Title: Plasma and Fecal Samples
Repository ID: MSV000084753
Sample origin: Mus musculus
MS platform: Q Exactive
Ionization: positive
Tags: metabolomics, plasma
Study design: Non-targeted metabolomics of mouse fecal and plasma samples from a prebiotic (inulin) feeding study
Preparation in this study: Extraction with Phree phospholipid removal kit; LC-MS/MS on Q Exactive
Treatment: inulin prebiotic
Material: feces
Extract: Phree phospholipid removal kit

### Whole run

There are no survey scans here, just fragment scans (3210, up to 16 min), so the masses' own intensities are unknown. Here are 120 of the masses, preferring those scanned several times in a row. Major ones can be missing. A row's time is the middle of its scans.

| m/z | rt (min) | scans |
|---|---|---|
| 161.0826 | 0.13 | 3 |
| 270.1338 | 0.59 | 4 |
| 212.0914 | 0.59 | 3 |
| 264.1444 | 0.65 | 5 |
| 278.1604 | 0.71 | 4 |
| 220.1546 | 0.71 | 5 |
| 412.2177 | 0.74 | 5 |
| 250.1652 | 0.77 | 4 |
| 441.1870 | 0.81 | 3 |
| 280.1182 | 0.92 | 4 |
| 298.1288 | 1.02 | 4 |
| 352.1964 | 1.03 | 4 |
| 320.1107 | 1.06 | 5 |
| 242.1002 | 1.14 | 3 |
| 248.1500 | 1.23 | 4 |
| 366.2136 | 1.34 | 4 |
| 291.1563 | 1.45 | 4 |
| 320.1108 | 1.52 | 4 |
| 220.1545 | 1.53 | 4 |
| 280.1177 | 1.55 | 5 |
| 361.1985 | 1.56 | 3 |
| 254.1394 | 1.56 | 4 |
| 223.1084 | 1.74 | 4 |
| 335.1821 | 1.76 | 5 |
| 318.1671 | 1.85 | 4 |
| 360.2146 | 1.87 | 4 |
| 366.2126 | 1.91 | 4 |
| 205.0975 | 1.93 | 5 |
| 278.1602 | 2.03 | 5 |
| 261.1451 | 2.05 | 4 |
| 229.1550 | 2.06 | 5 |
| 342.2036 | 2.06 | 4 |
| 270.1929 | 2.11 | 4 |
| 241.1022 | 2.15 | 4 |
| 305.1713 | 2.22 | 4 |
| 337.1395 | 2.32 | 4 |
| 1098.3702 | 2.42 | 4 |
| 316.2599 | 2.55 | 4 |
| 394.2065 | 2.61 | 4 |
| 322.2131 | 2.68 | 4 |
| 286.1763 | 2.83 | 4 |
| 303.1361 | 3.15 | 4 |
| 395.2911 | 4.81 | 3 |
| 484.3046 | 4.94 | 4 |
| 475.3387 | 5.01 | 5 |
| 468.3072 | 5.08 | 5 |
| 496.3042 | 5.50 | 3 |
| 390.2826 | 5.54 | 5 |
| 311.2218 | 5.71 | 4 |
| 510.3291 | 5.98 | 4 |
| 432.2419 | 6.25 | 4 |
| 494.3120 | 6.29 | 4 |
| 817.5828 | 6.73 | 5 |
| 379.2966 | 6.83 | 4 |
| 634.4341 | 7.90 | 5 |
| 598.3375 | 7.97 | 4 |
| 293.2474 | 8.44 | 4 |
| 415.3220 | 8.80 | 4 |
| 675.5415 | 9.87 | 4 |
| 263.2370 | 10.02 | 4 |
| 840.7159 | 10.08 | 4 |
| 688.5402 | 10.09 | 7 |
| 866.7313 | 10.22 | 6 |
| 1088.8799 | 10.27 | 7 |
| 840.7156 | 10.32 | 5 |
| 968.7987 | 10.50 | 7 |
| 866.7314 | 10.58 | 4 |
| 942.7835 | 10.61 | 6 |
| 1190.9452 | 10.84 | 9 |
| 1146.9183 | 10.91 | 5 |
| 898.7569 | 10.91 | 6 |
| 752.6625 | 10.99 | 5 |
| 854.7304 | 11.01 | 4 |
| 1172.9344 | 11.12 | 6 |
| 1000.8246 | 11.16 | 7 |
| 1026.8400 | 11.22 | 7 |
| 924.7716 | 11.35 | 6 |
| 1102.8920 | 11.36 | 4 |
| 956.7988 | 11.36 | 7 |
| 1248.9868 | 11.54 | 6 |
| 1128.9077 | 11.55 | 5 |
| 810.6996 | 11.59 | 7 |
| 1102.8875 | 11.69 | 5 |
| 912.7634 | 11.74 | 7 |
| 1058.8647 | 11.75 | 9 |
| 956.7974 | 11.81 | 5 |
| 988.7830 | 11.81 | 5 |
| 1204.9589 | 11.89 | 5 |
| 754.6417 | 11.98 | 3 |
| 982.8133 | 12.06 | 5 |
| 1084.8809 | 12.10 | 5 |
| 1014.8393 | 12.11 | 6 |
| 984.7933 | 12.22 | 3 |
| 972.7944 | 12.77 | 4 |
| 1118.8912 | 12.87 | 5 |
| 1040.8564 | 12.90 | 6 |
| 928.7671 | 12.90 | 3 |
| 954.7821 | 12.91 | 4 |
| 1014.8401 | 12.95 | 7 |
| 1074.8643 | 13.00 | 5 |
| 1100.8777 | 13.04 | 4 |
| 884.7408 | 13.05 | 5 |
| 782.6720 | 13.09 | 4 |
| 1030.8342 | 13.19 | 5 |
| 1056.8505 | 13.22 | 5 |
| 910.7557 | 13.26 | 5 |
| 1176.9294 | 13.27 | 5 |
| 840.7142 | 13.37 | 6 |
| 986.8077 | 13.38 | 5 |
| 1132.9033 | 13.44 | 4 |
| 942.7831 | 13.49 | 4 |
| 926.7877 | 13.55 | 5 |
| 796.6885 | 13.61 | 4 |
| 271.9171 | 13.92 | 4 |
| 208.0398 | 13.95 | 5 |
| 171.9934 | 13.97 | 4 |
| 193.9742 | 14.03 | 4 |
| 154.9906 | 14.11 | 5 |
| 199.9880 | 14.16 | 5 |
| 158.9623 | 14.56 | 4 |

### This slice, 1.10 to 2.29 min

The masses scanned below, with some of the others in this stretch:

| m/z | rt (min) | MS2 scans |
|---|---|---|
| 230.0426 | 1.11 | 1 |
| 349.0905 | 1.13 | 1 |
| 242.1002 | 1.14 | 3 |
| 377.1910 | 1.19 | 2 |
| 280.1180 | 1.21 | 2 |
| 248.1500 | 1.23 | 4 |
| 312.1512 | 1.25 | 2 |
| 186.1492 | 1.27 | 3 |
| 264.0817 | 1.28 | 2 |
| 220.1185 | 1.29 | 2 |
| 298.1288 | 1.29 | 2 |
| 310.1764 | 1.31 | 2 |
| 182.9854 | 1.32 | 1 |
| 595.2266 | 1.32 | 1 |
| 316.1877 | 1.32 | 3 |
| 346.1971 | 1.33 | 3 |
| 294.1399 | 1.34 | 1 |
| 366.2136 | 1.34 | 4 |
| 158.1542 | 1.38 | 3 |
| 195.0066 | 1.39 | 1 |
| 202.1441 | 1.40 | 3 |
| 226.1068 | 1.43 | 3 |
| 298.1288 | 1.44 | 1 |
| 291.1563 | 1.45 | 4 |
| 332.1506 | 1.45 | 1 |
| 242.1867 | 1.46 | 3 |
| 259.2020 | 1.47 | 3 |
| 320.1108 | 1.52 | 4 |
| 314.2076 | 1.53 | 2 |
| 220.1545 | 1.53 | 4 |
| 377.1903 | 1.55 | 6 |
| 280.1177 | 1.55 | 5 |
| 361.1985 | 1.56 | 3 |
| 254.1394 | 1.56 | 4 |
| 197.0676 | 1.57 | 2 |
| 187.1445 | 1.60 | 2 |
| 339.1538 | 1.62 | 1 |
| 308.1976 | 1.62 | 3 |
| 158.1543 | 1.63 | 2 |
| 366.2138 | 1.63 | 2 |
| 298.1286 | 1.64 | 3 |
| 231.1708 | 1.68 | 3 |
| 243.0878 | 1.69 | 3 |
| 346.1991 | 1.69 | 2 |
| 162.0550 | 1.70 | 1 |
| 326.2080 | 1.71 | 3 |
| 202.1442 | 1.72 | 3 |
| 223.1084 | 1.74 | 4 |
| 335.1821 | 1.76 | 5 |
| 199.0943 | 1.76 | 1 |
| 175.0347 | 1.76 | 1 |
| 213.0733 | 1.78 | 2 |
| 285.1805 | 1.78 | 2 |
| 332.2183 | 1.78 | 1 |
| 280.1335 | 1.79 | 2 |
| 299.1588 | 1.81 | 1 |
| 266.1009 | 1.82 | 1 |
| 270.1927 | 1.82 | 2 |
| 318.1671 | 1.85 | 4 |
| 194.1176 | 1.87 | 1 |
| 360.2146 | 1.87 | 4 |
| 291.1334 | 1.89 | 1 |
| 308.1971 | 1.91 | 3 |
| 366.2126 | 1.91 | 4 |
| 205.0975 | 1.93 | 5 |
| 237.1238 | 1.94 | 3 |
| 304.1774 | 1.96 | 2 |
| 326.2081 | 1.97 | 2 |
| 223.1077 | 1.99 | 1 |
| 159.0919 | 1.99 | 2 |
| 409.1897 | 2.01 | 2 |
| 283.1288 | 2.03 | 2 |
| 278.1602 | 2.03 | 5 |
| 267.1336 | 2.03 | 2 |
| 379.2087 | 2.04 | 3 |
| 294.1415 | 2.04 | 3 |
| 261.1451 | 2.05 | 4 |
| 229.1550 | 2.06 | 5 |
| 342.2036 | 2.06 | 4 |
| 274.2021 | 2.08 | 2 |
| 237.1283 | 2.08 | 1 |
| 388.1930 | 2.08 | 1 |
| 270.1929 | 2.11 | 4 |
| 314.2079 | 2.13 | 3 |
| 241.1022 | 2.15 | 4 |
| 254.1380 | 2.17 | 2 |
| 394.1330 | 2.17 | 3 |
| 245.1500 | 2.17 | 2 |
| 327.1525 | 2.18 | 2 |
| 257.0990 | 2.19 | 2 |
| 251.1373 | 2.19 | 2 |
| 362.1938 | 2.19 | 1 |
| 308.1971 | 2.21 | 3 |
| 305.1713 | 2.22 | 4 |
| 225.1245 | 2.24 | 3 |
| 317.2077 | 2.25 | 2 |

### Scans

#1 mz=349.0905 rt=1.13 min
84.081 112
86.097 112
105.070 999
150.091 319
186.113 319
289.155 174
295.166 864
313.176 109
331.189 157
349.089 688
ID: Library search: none. Formula: undetermined. By mass alone: 105.070 C8H9+, 86.097 C5H12N+, 84.081 C5H10N+.

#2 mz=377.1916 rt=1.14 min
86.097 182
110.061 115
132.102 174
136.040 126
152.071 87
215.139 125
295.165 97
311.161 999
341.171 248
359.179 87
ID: Best ion formula, uncertain: C16H29N2O8+. Class: Carboxylic acids and derivatives.
Fragment ions: 341.171: C16H25N2O6+ (loss of 2 H2O) | 311.161: C15H23N2O5+ | 295.165: C15H23N2O4+ | 215.139: C10H19N2O3+ | 152.071: C8H10NO2+ | 136.040: C7H6NO2+ | 132.102: C6H14NO2+ | 110.061: C6H8NO+ | 86.097: C5H12N+

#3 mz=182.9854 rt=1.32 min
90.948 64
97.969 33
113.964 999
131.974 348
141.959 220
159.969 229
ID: Likely inorganic or metal-containing ion.

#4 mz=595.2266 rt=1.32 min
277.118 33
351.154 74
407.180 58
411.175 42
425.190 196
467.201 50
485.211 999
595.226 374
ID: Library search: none. Tentative formulas, best first: C32H33F2N2O7+, score 0.89. Top candidate: [M+H]+ of C32H32F2N2O7.

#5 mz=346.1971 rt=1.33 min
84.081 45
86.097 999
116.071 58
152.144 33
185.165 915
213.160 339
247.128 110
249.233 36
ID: Likely formula C15H27N3O6 ([M+H]+, ion C15H28N3O6+). Class: Polypeptides.
Fragment ions: 213.160: C11H21N2O2+ | 185.165: C10H21N2O+ | 116.071: C5H10NO2+ | 86.097: C5H12N+ | 84.081: C5H10N+

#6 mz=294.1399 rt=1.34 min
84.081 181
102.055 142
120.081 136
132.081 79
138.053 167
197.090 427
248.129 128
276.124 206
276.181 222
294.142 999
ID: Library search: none. Formula: undetermined. By mass alone: 84.081 C5H10N+. Commonly read as 84.081 (lysine or pipecolate immonium), though other structures fit.

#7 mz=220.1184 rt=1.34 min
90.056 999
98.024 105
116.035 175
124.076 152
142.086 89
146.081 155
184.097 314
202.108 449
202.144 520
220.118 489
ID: [M+H]+ of C9H17NO5, probably pantothenic acid, CC(C)(CO)C(O)C(=O)NCCC(=O)O.
Fragment ions: 220.118: precursor | 202.108: C9H16NO4+ (loss of H2O) | 184.097: C9H14NO3+ (loss of 2 H2O) | 146.081: C6H12NO3+ (*NC(=O)C(O)C(C)(C)CO) | 142.086: C7H12NO2+ (loss of C2H6O3) | 124.076: C7H10NO+ | 116.035: C4H6NO3+ (*C(=O)NCCC(=O)O) | 98.024: C4H4NO2+ | 90.056: C3H8NO2+
Candidates for C9H17NO5 [M+H]+, with the chance of each: pantothenic acid, CC(C)(CO)C(O)C(=O)NCCC(=O)O: 85% | something else: 15%

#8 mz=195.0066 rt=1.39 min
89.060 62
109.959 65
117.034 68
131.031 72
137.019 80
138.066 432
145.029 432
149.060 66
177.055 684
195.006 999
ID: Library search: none. Formula: undetermined.

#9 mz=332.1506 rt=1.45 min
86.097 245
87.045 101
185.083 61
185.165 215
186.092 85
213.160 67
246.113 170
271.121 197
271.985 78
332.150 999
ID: Best ion formula, uncertain: C18H22NO5+.
Fragment ions: 332.150: precursor | 271.121: C16H17NO3+• | 246.113: C14H16NO3+ (loss of C4H6O2) | 186.092: C12H12NO+ | 185.083: C12H11NO+• | 87.045: C4H7O2+ | 86.097: C5H12N+

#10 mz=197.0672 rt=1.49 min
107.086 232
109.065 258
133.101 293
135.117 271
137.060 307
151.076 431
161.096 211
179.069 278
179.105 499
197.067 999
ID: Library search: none. Formula: undetermined.

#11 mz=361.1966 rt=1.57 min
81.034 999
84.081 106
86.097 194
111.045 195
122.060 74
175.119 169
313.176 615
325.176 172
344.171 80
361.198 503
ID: Best ion formula, uncertain: C17H25N6O3+. This scan alone may not settle the call.
Fragment ions: 361.198: precursor | 344.171: C17H22N5O3+ (loss of NH3) | 175.119: C6H15N4O2+ | 122.060: C7H8NO+ | 111.045: C6H7O2+ | 86.097: C5H12N+ | 84.081: C5H10N+ | 81.034: C5H5O+
Candidates for C17H24N6O3 [M+H]+, with the chance of each: N=C(N)NCCCC(N)C(=O)NC(Cc1c[nH]c2ccccc12)C(=O)O: 26% | tryptophylarginine, NC(N)=NCCCC(NC(=O)C(N)Cc1c[nH]c2ccccc12)C(=O)O: 9% | something else: 65%

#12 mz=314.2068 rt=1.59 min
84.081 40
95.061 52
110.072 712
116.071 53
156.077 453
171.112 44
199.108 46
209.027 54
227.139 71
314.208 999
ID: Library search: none. Tentative formulas, best first: C15H28N3O4+, score 0.78. Top candidate: [M+H]+ of C15H27N3O4. Assuming C15H28N3O4+: assigned ions: 227.139 C11H19N2O3+, 199.108 C9H15N2O3+, 171.112 C8H15N2O2+, 156.077 C6H10N3O2+, 116.071 C5H10NO2+, 110.072 C5H8N3+, 95.061 C5H7N2+, 84.081 C5H10N+.

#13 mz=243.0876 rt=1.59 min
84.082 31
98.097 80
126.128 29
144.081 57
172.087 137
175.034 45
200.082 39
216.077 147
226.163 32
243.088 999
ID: [M+H]+ of C12H10N4O2; best candidate, uncertain: lumichrome, Cc1cc2nc3[nH]c(=O)[nH]c(=O)c3nc2cc1C.
Fragment ions: 243.088: precursor | 216.077: C11H10N3O2+ (loss of HCN) | 200.082: C11H10N3O+ (loss of HNCO) | 172.087: C10H10N3+ (loss of C2HNO2) | 144.081: C10H10N+ (loss of C2HN3O2)
Candidates for C12H10N4O2 [M+H]+, with the chance of each: lumichrome, Cc1cc2nc3[nH]c(=O)[nH]c(=O)c3nc2cc1C: 58% | 8,9-dimethyl-1H-pyrimido[5,4-c]cinnoline-2,4-dione, Cc1cc2nnc3c(=O)[nH]c(=O)[nH]c3c2cc1C: 6% | Cc1cc2nc3[nH]c(=O)c(=O)[nH]c3nc2cc1C: 5% | something else: 31%

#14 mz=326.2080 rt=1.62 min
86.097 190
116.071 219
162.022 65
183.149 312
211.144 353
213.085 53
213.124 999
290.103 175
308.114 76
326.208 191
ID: [M+H]+ of C16H27N3O4; a weak lead is Ile-Pro-Pro, CCC(C)C(N)C(=O)N1CCCC1C(=O)N1CCCC1C(=O)O or something close to it. Class: Polypeptides.
Fragment ions: 326.208: precursor | 213.124: C10H17N2O3+ | 211.144: C11H19N2O2+ | 183.149: C10H19N2O+ | 116.071: C5H10NO2+ | 86.097: C5H12N+
Candidates for C16H27N3O4 [M+H]+, with the chance of each: Ile-Pro-Pro, CCC(C)C(N)C(=O)N1CCCC1C(=O)N1CCCC1C(=O)O: 24% | Leu-Pro-Pro, CC(C)CC(N)C(=O)N1CCCC1C(=O)N1CCCC1C(=O)O: 22% | something else: 54%

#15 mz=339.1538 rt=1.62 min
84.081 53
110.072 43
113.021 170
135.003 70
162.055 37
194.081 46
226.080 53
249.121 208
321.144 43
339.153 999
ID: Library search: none. Formula: undetermined. Mass differences fit H2O to 321.144. By mass alone: 84.081 C5H10N+. Commonly read as 84.081 (lysine or pipecolate immonium), though other structures fit.

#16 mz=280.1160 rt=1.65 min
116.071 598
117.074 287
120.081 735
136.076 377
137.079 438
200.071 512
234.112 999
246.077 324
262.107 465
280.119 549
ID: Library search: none. Formula: undetermined. By mass alone: 136.076 C8H10NO+, 120.081 C8H10N+, 116.071 C5H10NO2+. Commonly read as 136.076 (tyrosine immonium), 120.081 (phenylalanine immonium), though other structures fit.

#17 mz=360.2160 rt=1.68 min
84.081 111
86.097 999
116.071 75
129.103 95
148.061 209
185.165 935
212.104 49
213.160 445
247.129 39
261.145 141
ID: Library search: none. Formula: undetermined. By mass alone: 129.103 C6H13N2O+, 116.071 C5H10NO2+, 86.097 C5H12N+, 84.081 C5H10N+. Commonly read as 86.097 (leucine or isoleucine immonium), though other structures fit.

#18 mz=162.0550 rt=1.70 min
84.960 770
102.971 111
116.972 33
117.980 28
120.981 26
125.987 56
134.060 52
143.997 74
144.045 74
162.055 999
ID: Best ion formula, uncertain: C9H8NO2+.

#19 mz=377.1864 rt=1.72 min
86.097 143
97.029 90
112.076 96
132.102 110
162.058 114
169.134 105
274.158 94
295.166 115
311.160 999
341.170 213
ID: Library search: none. Tentative formulas, best first: C15H29N4O5S+, score 0.12. By mass alone: 132.102 C6H14NO2+, 112.076 C6H10NO+, 97.029 C5H5O2+, 86.097 C5H12N+.

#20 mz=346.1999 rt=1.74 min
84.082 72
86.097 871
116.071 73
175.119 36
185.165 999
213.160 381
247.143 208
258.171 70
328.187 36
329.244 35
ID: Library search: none. Formula: undetermined. By mass alone: 116.071 C5H10NO2+, 86.097 C5H12N+, 84.082 C5H10N+. Commonly read as 86.097 (leucine or isoleucine immonium), though other structures fit.

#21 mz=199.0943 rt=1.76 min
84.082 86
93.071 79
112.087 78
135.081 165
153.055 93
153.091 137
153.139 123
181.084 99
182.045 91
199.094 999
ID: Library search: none. Formula: undetermined. Mass differences fit H2O to 181.084. By mass alone: 153.055 C8H9O3+.

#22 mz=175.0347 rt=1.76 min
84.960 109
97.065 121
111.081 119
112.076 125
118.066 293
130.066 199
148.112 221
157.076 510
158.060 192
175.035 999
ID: Likely inorganic or metal-containing ion. This scan alone may not settle the call.

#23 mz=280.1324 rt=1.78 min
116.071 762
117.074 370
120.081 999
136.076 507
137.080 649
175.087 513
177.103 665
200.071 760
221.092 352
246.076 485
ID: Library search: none. Tentative formulas, best first: C10H22N3O4S+, score 0.75; C18H18NO2+, score 0.12. Top candidate: [M+H]+ of C10H21N3O4S. Assuming C10H22N3O4S+: assigned ions: 200.071 C4H14N3O4S+, 177.103 C10H13N2O+, 175.087 C10H11N2O+, 136.076 C8H10NO+, 120.081 C8H10N+, 116.071 C5H10NO2+.

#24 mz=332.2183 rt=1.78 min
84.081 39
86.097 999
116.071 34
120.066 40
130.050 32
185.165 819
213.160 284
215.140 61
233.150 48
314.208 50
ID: [M+H]+ of C15H29N3O5; a weak lead is Leu-Val-Thr, CC(C)CC(N)C(=O)NC(C(=O)NC(C(=O)O)C(C)O)C(C)C or something close to it. Class: Polypeptides.
Fragment ions: 314.208: C15H28N3O4+ (loss of H2O) | 233.150: C10H21N2O4+ (loss of C5H9NO) | 215.140: C10H19N2O3+ | 213.160: C11H21N2O2+ | 185.165: C10H21N2O+ | 120.066: C4H10NO3+ | 86.097: C5H12N+
Candidates for C15H29N3O5 [M+H]+, with the chance of each: Leu-Val-Thr, CC(C)CC(N)C(=O)NC(C(=O)NC(C(=O)O)C(C)O)C(C)C: 9% | Val-Leu-Thr, CC(C)CC(NC(=O)C(N)C(C)C)C(=O)NC(C(=O)O)C(C)O: 5% | Ile-Val-Thr, CCC(C)C(N)C(=O)NC(C(=O)NC(C(=O)O)C(C)O)C(C)C: 4% | something else: 82%

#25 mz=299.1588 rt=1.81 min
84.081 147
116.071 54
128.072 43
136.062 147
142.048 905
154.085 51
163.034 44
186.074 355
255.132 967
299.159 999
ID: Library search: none. Formula: undetermined. By mass alone: 116.071 C5H10NO2+, 84.081 C5H10N+. Commonly read as 84.081 (lysine or pipecolate immonium), though other structures fit.

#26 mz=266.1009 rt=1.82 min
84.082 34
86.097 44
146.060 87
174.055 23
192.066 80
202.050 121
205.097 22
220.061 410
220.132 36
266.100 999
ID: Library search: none. Formula: undetermined. By mass alone: 86.097 C5H12N+, 84.082 C5H10N+.

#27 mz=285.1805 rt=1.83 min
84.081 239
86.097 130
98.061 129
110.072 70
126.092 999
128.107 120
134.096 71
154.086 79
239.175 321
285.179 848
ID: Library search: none. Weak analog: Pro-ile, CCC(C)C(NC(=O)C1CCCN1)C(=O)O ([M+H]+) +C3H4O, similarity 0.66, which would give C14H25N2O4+. Tentative formulas, best first: C14H25N2O4+, score 0.88. Top candidate: [M+H]+ of C14H24N2O4. Assuming C14H25N2O4+: fragments: 239.175 C13H23N2O2+, 154.086 C8H12NO2+, 134.096 C9H12N+, 128.107 C7H14NO+, 126.092 C7H12NO+, 98.061 C5H8NO+, 86.097 C5H12N+, 84.081 C5H10N+. Mass differences fit CH2O2 to 239.175.

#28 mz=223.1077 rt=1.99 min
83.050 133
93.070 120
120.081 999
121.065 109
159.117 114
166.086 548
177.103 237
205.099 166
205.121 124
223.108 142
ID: [M+H]+ of C11H14N2O3; a weak lead is Glycyl-phenylalanine, NCC(=O)NC(Cc1ccccc1)C(=O)O or something close to it. Class: Carboxylic acids and derivatives.
Fragment ions: 223.108: precursor | 177.103: C10H13N2O+ (loss of CH2O2) | 166.086: C9H12NO2+ (loss of C2H3NO) | 121.065: C8H9O+ | 120.081: C8H10N+ | 93.070: C7H9+ | 83.050: C5H7O+

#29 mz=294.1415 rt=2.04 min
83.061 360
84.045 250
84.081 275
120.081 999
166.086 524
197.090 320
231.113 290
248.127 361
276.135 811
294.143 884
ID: Best ion formula, uncertain: C12H21N3NaO4+. This scan alone may not settle the call.
Fragment ions: 294.143: precursor | 197.090: C7H14N2NaO3+ (loss of C5H7NO) | 166.086: C9H12NO2+ | 120.081: C8H10N+ | 84.081: C5H10N+ | 84.045: C4H6NO+ | 83.061: C4H7N2+
Candidates for C12H21N3O4 [M+Na]+, with the chance of each: Val-Gly-Pro, CC(C)C(N)C(=O)NCC(=O)N1CCCC1C(=O)O: 9% | Gly-Val-Pro, CC(C)C(NC(=O)CN)C(=O)N1CCCC1C(=O)O: 3% | something else: 88%

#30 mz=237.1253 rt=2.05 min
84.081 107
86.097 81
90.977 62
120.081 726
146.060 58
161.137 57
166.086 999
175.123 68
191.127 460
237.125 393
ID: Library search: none. Formula: undetermined. By mass alone: 120.081 C8H10N+, 86.097 C5H12N+, 84.081 C5H10N+. Commonly read as 120.081 (phenylalanine immonium), though other structures fit.

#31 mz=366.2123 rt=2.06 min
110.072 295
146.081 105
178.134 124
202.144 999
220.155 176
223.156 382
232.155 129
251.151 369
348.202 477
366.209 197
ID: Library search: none. Formula: undetermined. Mass differences fit H2O to 348.202, C6H10O4 to 220.155. By mass alone: 146.081 C6H12NO3+.

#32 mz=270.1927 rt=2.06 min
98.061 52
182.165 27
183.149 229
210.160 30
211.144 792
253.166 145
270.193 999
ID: [M+H]+ of C12H23N5O2; a weak lead is cyclo(L-Leu-Arg), CC(C)CC1NC(=O)C(CCCNC(=N)N)NC1=O or something close to it. Class: Carboxylic acids and derivatives.
Fragment ions: 270.193: precursor | 253.166: C12H21N4O2+ (loss of NH3) | 211.144: C11H19N2O2+ (loss of CH5N3) | 183.149: C10H19N2O+ (loss of C2H5N3O) | 98.061: C5H8NO+
Candidates for C12H23N5O2 [M+H]+, with the chance of each: cyclo(L-Leu-Arg), CC(C)CC1NC(=O)C(CCCNC(=N)N)NC1=O: 36% | CCC(C)C1NC(=O)C(CCCNC(=N)N)NC1=O (in silico): 8% | something else: 56%

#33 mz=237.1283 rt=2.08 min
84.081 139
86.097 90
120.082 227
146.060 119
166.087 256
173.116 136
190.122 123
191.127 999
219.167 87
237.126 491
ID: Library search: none. Formula: undetermined. By mass alone: 86.097 C5H12N+, 84.081 C5H10N+.

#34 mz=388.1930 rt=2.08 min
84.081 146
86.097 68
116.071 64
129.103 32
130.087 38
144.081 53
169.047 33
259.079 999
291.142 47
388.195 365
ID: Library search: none. Formula: undetermined. By mass alone: 144.081 C10H10N+, 116.071 C5H10NO2+, 86.097 C5H12N+, 84.081 C5H10N+.

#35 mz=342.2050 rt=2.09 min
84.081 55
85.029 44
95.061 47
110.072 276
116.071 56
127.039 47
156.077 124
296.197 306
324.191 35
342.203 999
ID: Best ion formula, uncertain: C16H28N3O5+.
Fragment ions: 342.203: precursor | 324.191: C16H26N3O4+ (loss of H2O) | 296.197: C15H26N3O3+ (loss of CH2O2) | 156.077: C6H10N3O2+ | 127.039: C6H7O3+ | 116.071: C5H10NO2+ | 110.072: C5H8N3+ | 95.061: C5H7N2+ | 85.029: C4H5O2+ | 84.081: C5H10N+

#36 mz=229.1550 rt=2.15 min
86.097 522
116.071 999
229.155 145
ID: [M+H]+ of C11H20N2O3; a weak lead is H-Ile-Pro-OH, CCC(C)C(N)C(=O)N1CCCC1C(=O)O or something close to it. Class: Carboxylic acids and derivatives.
Fragment ions: 229.155: precursor | 116.071: C5H10NO2+ | 86.097: C5H12N+
Candidates for C11H20N2O3 [M+H]+, with the chance of each: H-Ile-Pro-OH, CCC(C)C(N)C(=O)N1CCCC1C(=O)O: 37% | Leucylproline, CC(C)CC(N)C(=O)N1CCCC1C(=O)O: 16% | something else: 47%

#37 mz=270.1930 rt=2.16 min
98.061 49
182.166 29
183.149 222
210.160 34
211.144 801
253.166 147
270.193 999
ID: [M+H]+ of C12H23N5O2; a weak lead is cyclo(L-Leu-Arg), CC(C)CC1NC(=O)C(CCCNC(=N)N)NC1=O or something close to it. Class: Carboxylic acids and derivatives.
Fragment ions: 270.193: precursor | 253.166: C12H21N4O2+ (loss of NH3) | 211.144: C11H19N2O2+ (loss of CH5N3) | 210.160: C11H20N3O+ (loss of CH4N2O) | 183.149: C10H19N2O+ (loss of C2H5N3O) | 98.061: C5H8NO+
Candidates for C12H23N5O2 [M+H]+, with the chance of each: cyclo(L-Leu-Arg), CC(C)CC1NC(=O)C(CCCNC(=N)N)NC1=O: 36% | CCC(C)C1NC(=O)C(CCCNC(=N)N)NC1=O (in silico): 8% | something else: 56%

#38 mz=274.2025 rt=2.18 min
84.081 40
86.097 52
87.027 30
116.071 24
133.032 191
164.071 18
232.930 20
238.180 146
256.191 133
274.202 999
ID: Best ion formula, uncertain: C14H28NO4+.
Fragment ions: 274.202: precursor | 256.191: C14H26NO3+ (loss of H2O) | 238.180: C14H24NO2+ (loss of 2 H2O) | 116.071: C5H10NO2+ | 86.097: C5H12N+ | 84.081: C5H10N+

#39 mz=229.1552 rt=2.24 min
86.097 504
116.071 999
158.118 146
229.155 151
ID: [M+H]+ of C11H20N2O3; a weak lead is H-Ile-Pro-OH, CCC(C)C(N)C(=O)N1CCCC1C(=O)O or something close to it. Class: Carboxylic acids and derivatives.
Fragment ions: 229.155: precursor | 158.118: C8H16NO2+ (loss of C3H5NO) | 116.071: C5H10NO2+ | 86.097: C5H12N+
Candidates for C11H20N2O3 [M+H]+, with the chance of each: H-Ile-Pro-OH, CCC(C)C(N)C(=O)N1CCCC1C(=O)O: 37% | Leucylproline, CC(C)CC(N)C(=O)N1CCCC1C(=O)O: 19% | something else: 44%

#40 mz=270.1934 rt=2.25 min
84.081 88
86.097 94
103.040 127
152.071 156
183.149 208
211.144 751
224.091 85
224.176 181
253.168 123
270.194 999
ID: Best ion formula, uncertain: C12H24N5O2+. This scan alone may not settle the call.
Fragment ions: 270.194: precursor | 211.144: C11H19N2O2+ (loss of CH5N3) | 183.149: C10H19N2O+ (loss of C2H5N3O) | 152.071: C8H10NO2+ | 86.097: C5H12N+ | 84.081: C5H10N+
Candidates for C12H23N5O2 [M+H]+, with the chance of each: cyclo(L-Leu-Arg), CC(C)CC1NC(=O)C(CCCNC(=N)N)NC1=O: 19% | CCC(C)C1NC(=O)C(CCCNC(=N)N)NC1=O (in silico): 4% | something else: 77%

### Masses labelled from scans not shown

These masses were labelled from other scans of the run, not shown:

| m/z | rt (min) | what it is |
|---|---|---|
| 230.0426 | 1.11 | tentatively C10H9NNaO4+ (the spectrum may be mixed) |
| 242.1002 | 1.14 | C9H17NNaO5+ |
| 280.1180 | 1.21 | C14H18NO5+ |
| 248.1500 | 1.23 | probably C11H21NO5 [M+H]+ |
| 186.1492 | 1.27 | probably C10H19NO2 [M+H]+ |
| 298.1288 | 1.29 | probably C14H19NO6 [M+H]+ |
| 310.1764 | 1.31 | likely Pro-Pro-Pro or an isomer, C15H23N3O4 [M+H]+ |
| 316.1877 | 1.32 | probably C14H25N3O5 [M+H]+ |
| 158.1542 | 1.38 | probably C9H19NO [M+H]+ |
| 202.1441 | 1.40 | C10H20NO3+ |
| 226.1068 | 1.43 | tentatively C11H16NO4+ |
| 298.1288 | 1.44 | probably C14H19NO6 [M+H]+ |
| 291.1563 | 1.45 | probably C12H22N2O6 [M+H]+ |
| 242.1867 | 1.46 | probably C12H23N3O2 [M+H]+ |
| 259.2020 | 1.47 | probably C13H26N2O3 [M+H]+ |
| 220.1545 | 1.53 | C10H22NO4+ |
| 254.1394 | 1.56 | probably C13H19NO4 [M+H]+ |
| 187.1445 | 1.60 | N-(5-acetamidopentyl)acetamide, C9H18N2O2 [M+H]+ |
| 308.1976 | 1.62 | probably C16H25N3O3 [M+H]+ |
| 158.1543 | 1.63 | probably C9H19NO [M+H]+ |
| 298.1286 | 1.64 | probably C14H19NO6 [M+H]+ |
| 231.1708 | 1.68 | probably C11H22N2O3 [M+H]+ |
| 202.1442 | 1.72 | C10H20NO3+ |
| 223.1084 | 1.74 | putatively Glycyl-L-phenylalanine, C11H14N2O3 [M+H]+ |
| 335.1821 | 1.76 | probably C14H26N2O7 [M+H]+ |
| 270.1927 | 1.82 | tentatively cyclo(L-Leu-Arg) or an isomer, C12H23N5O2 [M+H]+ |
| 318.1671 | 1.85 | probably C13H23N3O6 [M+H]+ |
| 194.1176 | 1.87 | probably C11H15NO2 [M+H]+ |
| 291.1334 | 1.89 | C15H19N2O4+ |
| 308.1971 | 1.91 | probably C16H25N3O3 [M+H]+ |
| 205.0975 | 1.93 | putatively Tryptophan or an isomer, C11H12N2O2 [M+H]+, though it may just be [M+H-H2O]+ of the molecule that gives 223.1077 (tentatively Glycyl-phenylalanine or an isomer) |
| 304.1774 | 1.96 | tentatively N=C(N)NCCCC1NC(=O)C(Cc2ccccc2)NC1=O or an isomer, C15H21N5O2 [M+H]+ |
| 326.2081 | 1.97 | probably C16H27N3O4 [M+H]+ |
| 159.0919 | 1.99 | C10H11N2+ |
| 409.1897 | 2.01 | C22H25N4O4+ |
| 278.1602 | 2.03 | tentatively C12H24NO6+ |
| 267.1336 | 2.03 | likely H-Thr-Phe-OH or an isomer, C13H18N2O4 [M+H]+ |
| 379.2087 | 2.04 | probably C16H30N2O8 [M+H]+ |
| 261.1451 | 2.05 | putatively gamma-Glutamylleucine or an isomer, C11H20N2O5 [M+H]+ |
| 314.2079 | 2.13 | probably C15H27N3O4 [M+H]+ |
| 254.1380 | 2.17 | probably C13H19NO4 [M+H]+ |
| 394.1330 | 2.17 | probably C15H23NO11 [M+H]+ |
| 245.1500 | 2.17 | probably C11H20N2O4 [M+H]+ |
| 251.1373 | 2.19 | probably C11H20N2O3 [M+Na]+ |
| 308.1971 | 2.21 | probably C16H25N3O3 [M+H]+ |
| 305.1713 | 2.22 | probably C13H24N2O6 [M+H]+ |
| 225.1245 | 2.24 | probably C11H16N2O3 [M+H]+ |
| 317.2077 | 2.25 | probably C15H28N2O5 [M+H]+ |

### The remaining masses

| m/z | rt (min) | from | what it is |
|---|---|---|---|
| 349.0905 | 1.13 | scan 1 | unknown |
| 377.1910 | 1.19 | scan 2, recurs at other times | tentatively C16H29N2O8+ (perhaps background, or a peak's tail) |
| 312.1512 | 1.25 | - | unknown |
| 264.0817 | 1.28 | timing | probably [M+2Na-H]+ of the molecule that gives 220.1185 (likely pantothenic acid) |
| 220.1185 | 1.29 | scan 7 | likely pantothenic acid, C9H17NO5 [M+H]+ |
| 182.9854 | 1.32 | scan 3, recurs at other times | probably an inorganic or metal-containing ion (perhaps background, or a peak's tail) |
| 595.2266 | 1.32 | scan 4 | unknown |
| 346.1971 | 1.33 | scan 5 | probably C15H27N3O6 [M+H]+ |
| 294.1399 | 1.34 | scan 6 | unknown |
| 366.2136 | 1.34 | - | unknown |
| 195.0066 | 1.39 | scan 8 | unknown |
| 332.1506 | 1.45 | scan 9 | tentatively C18H22NO5+ |
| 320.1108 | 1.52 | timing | probably [M+Na]+ of the molecule that gives 298.1288 (C14H19NO6) |
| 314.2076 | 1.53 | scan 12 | unknown |
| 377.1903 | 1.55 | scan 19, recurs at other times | unknown (perhaps background, or a peak's tail) |
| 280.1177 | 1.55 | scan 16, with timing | probably [M+H-H2O]+ of the molecule that gives 298.1286 (C14H19NO6) |
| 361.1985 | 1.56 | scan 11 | tentatively C17H25N6O3+ |
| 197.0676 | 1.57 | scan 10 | unknown |
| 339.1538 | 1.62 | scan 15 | unknown |
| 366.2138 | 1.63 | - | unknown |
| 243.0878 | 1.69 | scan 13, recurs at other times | tentatively lumichrome, C12H10N4O2 [M+H]+ (perhaps background, or a peak's tail) |
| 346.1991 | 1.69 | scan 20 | unknown |
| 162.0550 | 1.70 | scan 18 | tentatively C9H8NO2+ |
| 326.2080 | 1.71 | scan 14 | tentatively Ile-Pro-Pro or an isomer, C16H27N3O4 [M+H]+ |
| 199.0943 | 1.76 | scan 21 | unknown |
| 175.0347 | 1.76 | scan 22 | probably an inorganic or metal-containing ion |
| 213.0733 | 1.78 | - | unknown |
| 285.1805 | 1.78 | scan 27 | unknown |
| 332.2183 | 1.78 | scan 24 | tentatively Leu-Val-Thr or an isomer, C15H29N3O5 [M+H]+ |
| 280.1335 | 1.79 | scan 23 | unknown |
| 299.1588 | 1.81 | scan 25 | unknown |
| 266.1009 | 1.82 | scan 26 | unknown |
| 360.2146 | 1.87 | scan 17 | unknown |
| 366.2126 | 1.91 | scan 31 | unknown |
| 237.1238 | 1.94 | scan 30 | unknown |
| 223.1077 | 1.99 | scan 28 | tentatively Glycyl-phenylalanine or an isomer, C11H14N2O3 [M+H]+ |
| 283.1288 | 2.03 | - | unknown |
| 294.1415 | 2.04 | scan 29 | tentatively C12H21N3NaO4+ |
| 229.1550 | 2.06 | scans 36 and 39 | tentatively H-Ile-Pro-OH or an isomer, C11H20N2O3 [M+H]+ |
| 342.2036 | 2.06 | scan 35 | tentatively C16H28N3O5+ |
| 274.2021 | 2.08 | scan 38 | tentatively C14H28NO4+ |
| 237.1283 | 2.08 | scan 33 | unknown |
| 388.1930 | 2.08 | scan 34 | unknown |
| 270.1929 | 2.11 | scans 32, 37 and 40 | tentatively cyclo(L-Leu-Arg) or an isomer, C12H23N5O2 [M+H]+ |
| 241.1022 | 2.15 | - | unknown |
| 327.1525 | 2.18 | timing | probably [M+Na]+ of the molecule that gives 305.1713 (C13H24N2O6) |
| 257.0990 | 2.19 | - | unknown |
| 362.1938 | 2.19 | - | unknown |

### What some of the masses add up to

- At 1.29 min, 2 masses probably come from one molecule, likely pantothenic acid (C9H17NO5): 220.1185 [M+H]+ and 264.0817 [M+2Na-H]+.
- At 1.44 min, 2 masses probably come from one molecule, C14H19NO6: 298.1288 [M+H]+ and 320.1108 [M+Na]+.
- At 1.64 min, 2 masses probably come from one molecule, C14H19NO6: 298.1286 [M+H]+ and 280.1177 [M+H-H2O]+.
- At 2.22 min, 2 masses probably come from one molecule, C13H24N2O6: 305.1713 [M+H]+ and 327.1525 [M+Na]+.